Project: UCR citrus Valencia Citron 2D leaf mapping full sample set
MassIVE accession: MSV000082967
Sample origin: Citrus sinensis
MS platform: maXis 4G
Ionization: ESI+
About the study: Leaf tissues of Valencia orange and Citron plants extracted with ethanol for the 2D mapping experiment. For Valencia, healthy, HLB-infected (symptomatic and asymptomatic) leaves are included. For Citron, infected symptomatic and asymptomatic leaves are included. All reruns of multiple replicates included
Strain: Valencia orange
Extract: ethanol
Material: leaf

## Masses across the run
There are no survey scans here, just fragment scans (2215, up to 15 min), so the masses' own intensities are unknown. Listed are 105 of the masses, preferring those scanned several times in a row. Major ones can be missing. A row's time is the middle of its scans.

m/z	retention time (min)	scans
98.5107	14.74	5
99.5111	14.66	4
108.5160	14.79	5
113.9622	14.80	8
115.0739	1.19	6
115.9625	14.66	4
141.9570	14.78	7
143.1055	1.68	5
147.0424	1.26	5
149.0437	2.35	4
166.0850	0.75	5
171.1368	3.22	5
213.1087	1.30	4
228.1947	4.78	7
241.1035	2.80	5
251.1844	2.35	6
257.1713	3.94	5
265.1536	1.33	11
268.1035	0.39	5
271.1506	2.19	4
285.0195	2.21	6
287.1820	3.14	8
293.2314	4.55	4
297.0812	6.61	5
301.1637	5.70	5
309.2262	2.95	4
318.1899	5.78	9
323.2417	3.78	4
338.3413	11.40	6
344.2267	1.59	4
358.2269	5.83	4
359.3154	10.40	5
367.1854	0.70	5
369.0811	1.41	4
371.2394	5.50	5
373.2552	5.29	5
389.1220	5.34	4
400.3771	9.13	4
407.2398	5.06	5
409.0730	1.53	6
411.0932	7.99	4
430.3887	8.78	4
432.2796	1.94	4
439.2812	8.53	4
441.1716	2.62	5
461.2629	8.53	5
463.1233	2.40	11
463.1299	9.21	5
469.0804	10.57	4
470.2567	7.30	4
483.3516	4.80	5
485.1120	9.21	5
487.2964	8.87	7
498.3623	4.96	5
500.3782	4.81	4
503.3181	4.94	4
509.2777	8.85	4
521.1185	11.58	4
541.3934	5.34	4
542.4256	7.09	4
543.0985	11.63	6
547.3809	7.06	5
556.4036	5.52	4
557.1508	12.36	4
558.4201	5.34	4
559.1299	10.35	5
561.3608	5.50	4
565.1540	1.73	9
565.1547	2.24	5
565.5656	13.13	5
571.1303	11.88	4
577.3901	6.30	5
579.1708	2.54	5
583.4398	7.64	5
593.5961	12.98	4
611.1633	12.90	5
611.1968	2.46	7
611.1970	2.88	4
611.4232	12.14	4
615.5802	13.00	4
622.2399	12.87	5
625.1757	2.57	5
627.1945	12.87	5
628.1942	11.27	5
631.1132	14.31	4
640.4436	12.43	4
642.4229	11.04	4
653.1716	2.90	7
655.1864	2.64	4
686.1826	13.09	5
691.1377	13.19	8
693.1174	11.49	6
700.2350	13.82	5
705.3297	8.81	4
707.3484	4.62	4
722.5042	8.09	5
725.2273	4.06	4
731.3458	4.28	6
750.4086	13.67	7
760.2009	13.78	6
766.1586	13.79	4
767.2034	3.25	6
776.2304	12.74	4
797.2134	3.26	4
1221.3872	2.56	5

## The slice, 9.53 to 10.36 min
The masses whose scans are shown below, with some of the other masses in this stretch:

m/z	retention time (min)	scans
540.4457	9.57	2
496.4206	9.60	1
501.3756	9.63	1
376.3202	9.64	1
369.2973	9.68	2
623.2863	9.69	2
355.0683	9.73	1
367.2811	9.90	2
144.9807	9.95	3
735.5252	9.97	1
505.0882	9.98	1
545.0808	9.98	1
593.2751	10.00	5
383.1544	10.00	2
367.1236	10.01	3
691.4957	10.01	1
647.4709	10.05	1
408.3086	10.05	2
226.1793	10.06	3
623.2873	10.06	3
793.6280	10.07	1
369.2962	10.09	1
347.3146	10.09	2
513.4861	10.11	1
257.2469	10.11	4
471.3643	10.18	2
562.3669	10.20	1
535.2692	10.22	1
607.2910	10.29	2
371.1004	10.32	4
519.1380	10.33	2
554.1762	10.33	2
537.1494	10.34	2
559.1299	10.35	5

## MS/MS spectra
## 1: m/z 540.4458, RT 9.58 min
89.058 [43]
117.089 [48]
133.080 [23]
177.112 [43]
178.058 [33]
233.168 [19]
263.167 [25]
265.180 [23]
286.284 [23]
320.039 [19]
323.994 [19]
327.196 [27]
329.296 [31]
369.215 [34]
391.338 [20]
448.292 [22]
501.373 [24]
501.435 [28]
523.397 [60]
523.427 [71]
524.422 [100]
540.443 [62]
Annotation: Composition C28H62NO8+; not identified further. A better scan would help confirm this. Much of the strong signal is not assigned to this ion.

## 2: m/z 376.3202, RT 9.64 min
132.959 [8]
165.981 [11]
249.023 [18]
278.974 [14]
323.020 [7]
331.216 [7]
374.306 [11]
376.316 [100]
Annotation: Ion formula probably C24H42NO2+.

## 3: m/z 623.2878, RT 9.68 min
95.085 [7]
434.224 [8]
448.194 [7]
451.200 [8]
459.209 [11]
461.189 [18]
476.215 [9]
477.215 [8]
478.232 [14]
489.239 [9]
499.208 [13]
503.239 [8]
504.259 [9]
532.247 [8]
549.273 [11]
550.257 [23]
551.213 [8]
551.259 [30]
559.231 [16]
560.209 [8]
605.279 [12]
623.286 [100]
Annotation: Ion formula probably C36H39N4O6+. A better scan would help confirm this.
Peak formulas, by exact mass:
623.286 = C36H39N4O6+ precursor
605.279 = C36H37N4O5+
559.231 = C34H31N4O4+
551.259 = C33H35N4O4+
551.213 = C33H31N2O6+
550.257 = C35H36NO5+
499.208 = C31H31O6+
476.215 = C27H30N3O5+
459.209 = C31H27N2O2+
95.085 = C7H11+

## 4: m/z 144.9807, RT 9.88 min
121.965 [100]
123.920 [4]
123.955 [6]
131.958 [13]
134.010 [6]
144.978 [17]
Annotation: Ion formula probably C2H7ClO3P+. A better scan would help confirm this. Much of the strong signal is not assigned to this ion.

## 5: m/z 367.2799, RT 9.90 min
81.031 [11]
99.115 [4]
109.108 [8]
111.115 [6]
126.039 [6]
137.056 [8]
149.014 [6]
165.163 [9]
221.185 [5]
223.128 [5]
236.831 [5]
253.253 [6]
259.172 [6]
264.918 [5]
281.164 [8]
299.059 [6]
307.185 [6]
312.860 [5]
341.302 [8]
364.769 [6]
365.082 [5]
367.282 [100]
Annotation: Small ions: 165.163 C12H21+, 111.115 C8H15+.

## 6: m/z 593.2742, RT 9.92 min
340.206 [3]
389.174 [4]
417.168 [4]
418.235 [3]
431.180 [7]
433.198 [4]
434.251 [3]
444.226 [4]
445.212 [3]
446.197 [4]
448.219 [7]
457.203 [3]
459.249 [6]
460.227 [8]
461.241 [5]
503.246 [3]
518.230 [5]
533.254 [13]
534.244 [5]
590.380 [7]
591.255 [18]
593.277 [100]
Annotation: Ion formula probably C35H37N4O5+. A better scan would help confirm this.
Peak formulas, by exact mass:
593.277 = C35H37N4O5+ precursor
533.254 = C33H33N4O3+
518.230 = C34H32NO4+
503.246 = C32H31N4O2+
461.241 = C28H33N2O4+
460.227 = C32H30NO2+
448.219 = C26H30N3O4+
444.226 = C27H30N3O3+
340.206 = C25H26N+

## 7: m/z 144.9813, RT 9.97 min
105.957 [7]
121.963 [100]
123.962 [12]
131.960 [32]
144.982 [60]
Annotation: Likely inorganic or metal-containing ion.

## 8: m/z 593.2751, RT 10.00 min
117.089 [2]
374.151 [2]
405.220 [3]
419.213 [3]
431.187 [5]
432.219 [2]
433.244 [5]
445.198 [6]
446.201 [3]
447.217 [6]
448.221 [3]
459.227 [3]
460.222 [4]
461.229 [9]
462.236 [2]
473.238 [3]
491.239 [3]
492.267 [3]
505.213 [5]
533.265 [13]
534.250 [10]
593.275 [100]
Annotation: Ion formula probably C35H37N4O5+. Class: Tetrapyrroles and derivatives.
Peak formulas, by exact mass:
593.275 = C35H37N4O5+ precursor
492.267 = C32H34N3O2+
473.238 = C29H33N2O4+
462.236 = C27H32N3O4+
447.217 = C29H27N4O+
419.213 = C29H27N2O+
405.220 = C30H29O+

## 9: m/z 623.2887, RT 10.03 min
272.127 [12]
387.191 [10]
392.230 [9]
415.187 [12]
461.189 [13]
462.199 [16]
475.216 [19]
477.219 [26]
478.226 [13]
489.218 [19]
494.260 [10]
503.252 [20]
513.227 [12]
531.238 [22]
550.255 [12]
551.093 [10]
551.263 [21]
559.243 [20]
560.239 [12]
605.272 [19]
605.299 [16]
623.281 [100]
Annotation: Ion formula probably C36H39N4O6+. A better scan would help confirm this.
Candidates for C36H38N4O6 [M+H]+, with the chance of each:
COC(=O)CCC1=C(C)c2cc3[nH]c(cc4[nH]c(cc5nc(cc1n2)C(CCC(=O)OC)=C5C)c(C1CO1)c4C)c(C1CO1)c3C: 0.09
COC(=O)CCc1c(C)c2cc3nc(cc4nc(cc5[nH]c(cc1[nH]2)c(CCC(=O)OC)c5C)C(CC=O)=C4C)C(CC=O)=C3C: 0.08
none of these: 0.83
Peak formulas, by exact mass:
623.281 = C36H39N4O6+ precursor
605.272 = C36H37N4O5+
551.263 = C33H35N4O4+
550.255 = C35H36NO5+
531.238 = C33H31N4O3+
503.252 = C30H35N2O5+
478.226 = C34H28N3+
475.216 = C35H27N2+
462.199 = C26H28N3O5+
392.230 = C24H30N3O2+
272.127 = C16H18NO3+

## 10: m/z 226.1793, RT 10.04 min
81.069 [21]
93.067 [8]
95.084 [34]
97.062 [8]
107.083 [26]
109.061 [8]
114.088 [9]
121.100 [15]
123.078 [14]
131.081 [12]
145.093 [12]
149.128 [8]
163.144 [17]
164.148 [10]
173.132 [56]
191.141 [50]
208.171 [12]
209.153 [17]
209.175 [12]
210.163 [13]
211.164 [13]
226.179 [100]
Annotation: Composition C13H24NO2+; not identified further. A better scan would help confirm this.

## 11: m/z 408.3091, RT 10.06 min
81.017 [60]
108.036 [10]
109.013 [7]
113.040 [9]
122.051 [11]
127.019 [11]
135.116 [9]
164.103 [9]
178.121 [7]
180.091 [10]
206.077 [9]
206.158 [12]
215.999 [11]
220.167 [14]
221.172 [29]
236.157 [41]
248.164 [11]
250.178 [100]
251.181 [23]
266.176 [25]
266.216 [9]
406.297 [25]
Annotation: Small ions: 135.116 C10H15+. Tentative formulas, best first: C24H42NO4+, score 0.25.

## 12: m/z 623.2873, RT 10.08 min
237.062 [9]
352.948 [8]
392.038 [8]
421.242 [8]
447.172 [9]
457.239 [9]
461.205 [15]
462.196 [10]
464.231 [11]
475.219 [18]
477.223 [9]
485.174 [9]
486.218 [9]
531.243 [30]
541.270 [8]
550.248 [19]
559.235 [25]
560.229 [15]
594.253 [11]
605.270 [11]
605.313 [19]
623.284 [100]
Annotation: Ion formula probably C36H39N4O6+. A better scan would help confirm this.
Peak formulas, by exact mass:
623.284 = C36H39N4O6+ precursor
605.270 = C36H37N4O5+
594.253 = C35H36N3O6+
559.235 = C34H31N4O4+
541.270 = C33H37N2O5+
531.243 = C31H35N2O6+
486.218 = C32H28N3O2+
485.174 = C33H25O4+
477.223 = C29H33O6+
464.231 = C30H30N3O2+
462.196 = C33H24N3+
461.205 = C27H29N2O5+
237.062 = C9H9N4O4+

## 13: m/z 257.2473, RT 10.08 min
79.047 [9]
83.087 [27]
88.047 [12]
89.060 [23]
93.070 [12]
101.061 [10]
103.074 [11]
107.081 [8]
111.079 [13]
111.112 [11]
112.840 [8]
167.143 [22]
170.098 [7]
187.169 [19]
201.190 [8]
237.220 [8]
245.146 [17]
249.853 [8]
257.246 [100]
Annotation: C16H33O2+; most likely C16H32O2 as [M+H]+. No structure assigned.

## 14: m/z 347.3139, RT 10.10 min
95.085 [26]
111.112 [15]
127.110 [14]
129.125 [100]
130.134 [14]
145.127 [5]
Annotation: Small ions: 130.134 C6H16N3+, 95.085 C7H11+.

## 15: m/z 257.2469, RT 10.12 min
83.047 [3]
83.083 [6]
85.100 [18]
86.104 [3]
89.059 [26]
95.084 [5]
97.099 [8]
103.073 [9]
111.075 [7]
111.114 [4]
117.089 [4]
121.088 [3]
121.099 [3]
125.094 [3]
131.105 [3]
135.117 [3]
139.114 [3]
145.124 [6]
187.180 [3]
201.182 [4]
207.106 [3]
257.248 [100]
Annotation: Composition C16H33O2+; not identified further.

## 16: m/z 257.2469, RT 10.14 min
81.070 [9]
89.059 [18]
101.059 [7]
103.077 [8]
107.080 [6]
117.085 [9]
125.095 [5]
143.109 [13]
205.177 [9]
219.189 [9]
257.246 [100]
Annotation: C16H33O2+; most likely C16H32O2 as [M+H]+. No structure assigned.

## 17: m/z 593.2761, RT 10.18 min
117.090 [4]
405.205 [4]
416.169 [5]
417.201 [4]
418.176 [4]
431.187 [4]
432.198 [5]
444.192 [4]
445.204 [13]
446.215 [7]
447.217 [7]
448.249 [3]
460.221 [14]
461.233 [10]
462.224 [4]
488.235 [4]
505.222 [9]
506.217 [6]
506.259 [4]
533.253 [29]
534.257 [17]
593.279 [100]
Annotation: Ion formula probably C35H37N4O5+.
Peak formulas, by exact mass:
593.279 = C35H37N4O5+ precursor
533.253 = C33H33N4O3+
505.222 = C31H29N4O3+
488.235 = C32H30N3O2+
461.233 = C30H29N4O+
460.221 = C27H30N3O4+
447.217 = C29H27N4O+
445.204 = C29H25N4O+
432.198 = C30H26NO2+
117.090 = C6H13O2+

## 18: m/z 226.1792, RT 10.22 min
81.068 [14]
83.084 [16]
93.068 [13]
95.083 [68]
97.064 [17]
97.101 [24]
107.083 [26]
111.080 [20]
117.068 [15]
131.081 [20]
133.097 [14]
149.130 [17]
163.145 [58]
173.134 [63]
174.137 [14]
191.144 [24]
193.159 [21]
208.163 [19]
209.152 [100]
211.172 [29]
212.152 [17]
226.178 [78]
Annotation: Composition C13H24NO2+; not identified further. Much of the strong signal is not assigned to this ion.

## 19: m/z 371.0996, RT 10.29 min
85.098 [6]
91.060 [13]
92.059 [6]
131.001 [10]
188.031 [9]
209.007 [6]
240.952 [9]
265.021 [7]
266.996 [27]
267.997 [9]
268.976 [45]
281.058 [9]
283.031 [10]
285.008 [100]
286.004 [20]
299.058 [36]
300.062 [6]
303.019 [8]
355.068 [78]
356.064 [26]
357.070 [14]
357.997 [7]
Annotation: Likely siloxane background ion.

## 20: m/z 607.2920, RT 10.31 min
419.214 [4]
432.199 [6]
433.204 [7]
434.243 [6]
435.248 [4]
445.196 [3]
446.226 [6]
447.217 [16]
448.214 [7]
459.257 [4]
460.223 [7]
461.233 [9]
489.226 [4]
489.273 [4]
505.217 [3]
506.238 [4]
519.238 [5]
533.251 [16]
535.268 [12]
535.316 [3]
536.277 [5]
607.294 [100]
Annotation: C36H39N4O5+; most likely C36H38N4O5 as [M+H]+. No structure assigned.
Peak formulas, by exact mass:
607.294 = C36H39N4O5+ precursor
536.277 = C35H38NO4+
535.268 = C33H35N4O3+
533.251 = C33H33N4O3+
519.238 = C32H31N4O3+
489.226 = C31H29N4O2+
461.233 = C30H29N4O+
433.204 = C28H25N4O+

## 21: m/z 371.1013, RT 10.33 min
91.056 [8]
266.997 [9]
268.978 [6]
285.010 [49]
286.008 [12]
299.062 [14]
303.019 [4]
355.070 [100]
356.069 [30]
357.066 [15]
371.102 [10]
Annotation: Likely siloxane background ion.

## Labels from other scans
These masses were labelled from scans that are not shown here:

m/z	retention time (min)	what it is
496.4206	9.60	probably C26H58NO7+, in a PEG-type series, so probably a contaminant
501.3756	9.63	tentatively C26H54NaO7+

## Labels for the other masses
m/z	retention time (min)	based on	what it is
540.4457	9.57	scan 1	probably C28H62NO8+ (the spectrum may be mixed), in a PEG-type series, so probably a contaminant
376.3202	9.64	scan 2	tentatively C24H42NO2+
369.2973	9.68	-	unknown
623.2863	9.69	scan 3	tentatively C36H39N4O6+
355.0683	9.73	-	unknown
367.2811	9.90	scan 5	unknown
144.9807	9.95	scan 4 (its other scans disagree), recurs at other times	tentatively C2H7ClO3P+ (the spectrum may be mixed) (perhaps background, or a peak's tail)
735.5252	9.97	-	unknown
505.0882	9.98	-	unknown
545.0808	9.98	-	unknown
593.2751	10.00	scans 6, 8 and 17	tentatively C35H37N4O5+
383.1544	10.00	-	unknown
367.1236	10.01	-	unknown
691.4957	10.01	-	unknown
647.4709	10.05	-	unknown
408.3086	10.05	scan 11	unknown
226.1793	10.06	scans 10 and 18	probably C13H24NO2+
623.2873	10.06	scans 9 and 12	tentatively C36H39N4O6+
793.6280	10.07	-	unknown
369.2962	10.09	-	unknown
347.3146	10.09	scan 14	unknown
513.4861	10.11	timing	probably [2M+H]+ of the molecule that gives 257.2469 (C16H32O2)
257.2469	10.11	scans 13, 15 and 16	probably C16H32O2 [M+H]+
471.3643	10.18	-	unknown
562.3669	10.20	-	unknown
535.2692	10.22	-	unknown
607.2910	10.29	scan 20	probably C36H38N4O5 [M+H]+
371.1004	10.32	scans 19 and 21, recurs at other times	probably a siloxane background ion (perhaps background, or a peak's tail)
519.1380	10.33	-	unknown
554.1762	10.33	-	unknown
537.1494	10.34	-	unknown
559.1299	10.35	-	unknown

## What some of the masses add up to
- At 10.11 min, 2 masses probably come from one molecule, C16H32O2: 257.2469 [M+H]+ and 513.4861 [2M+H]+.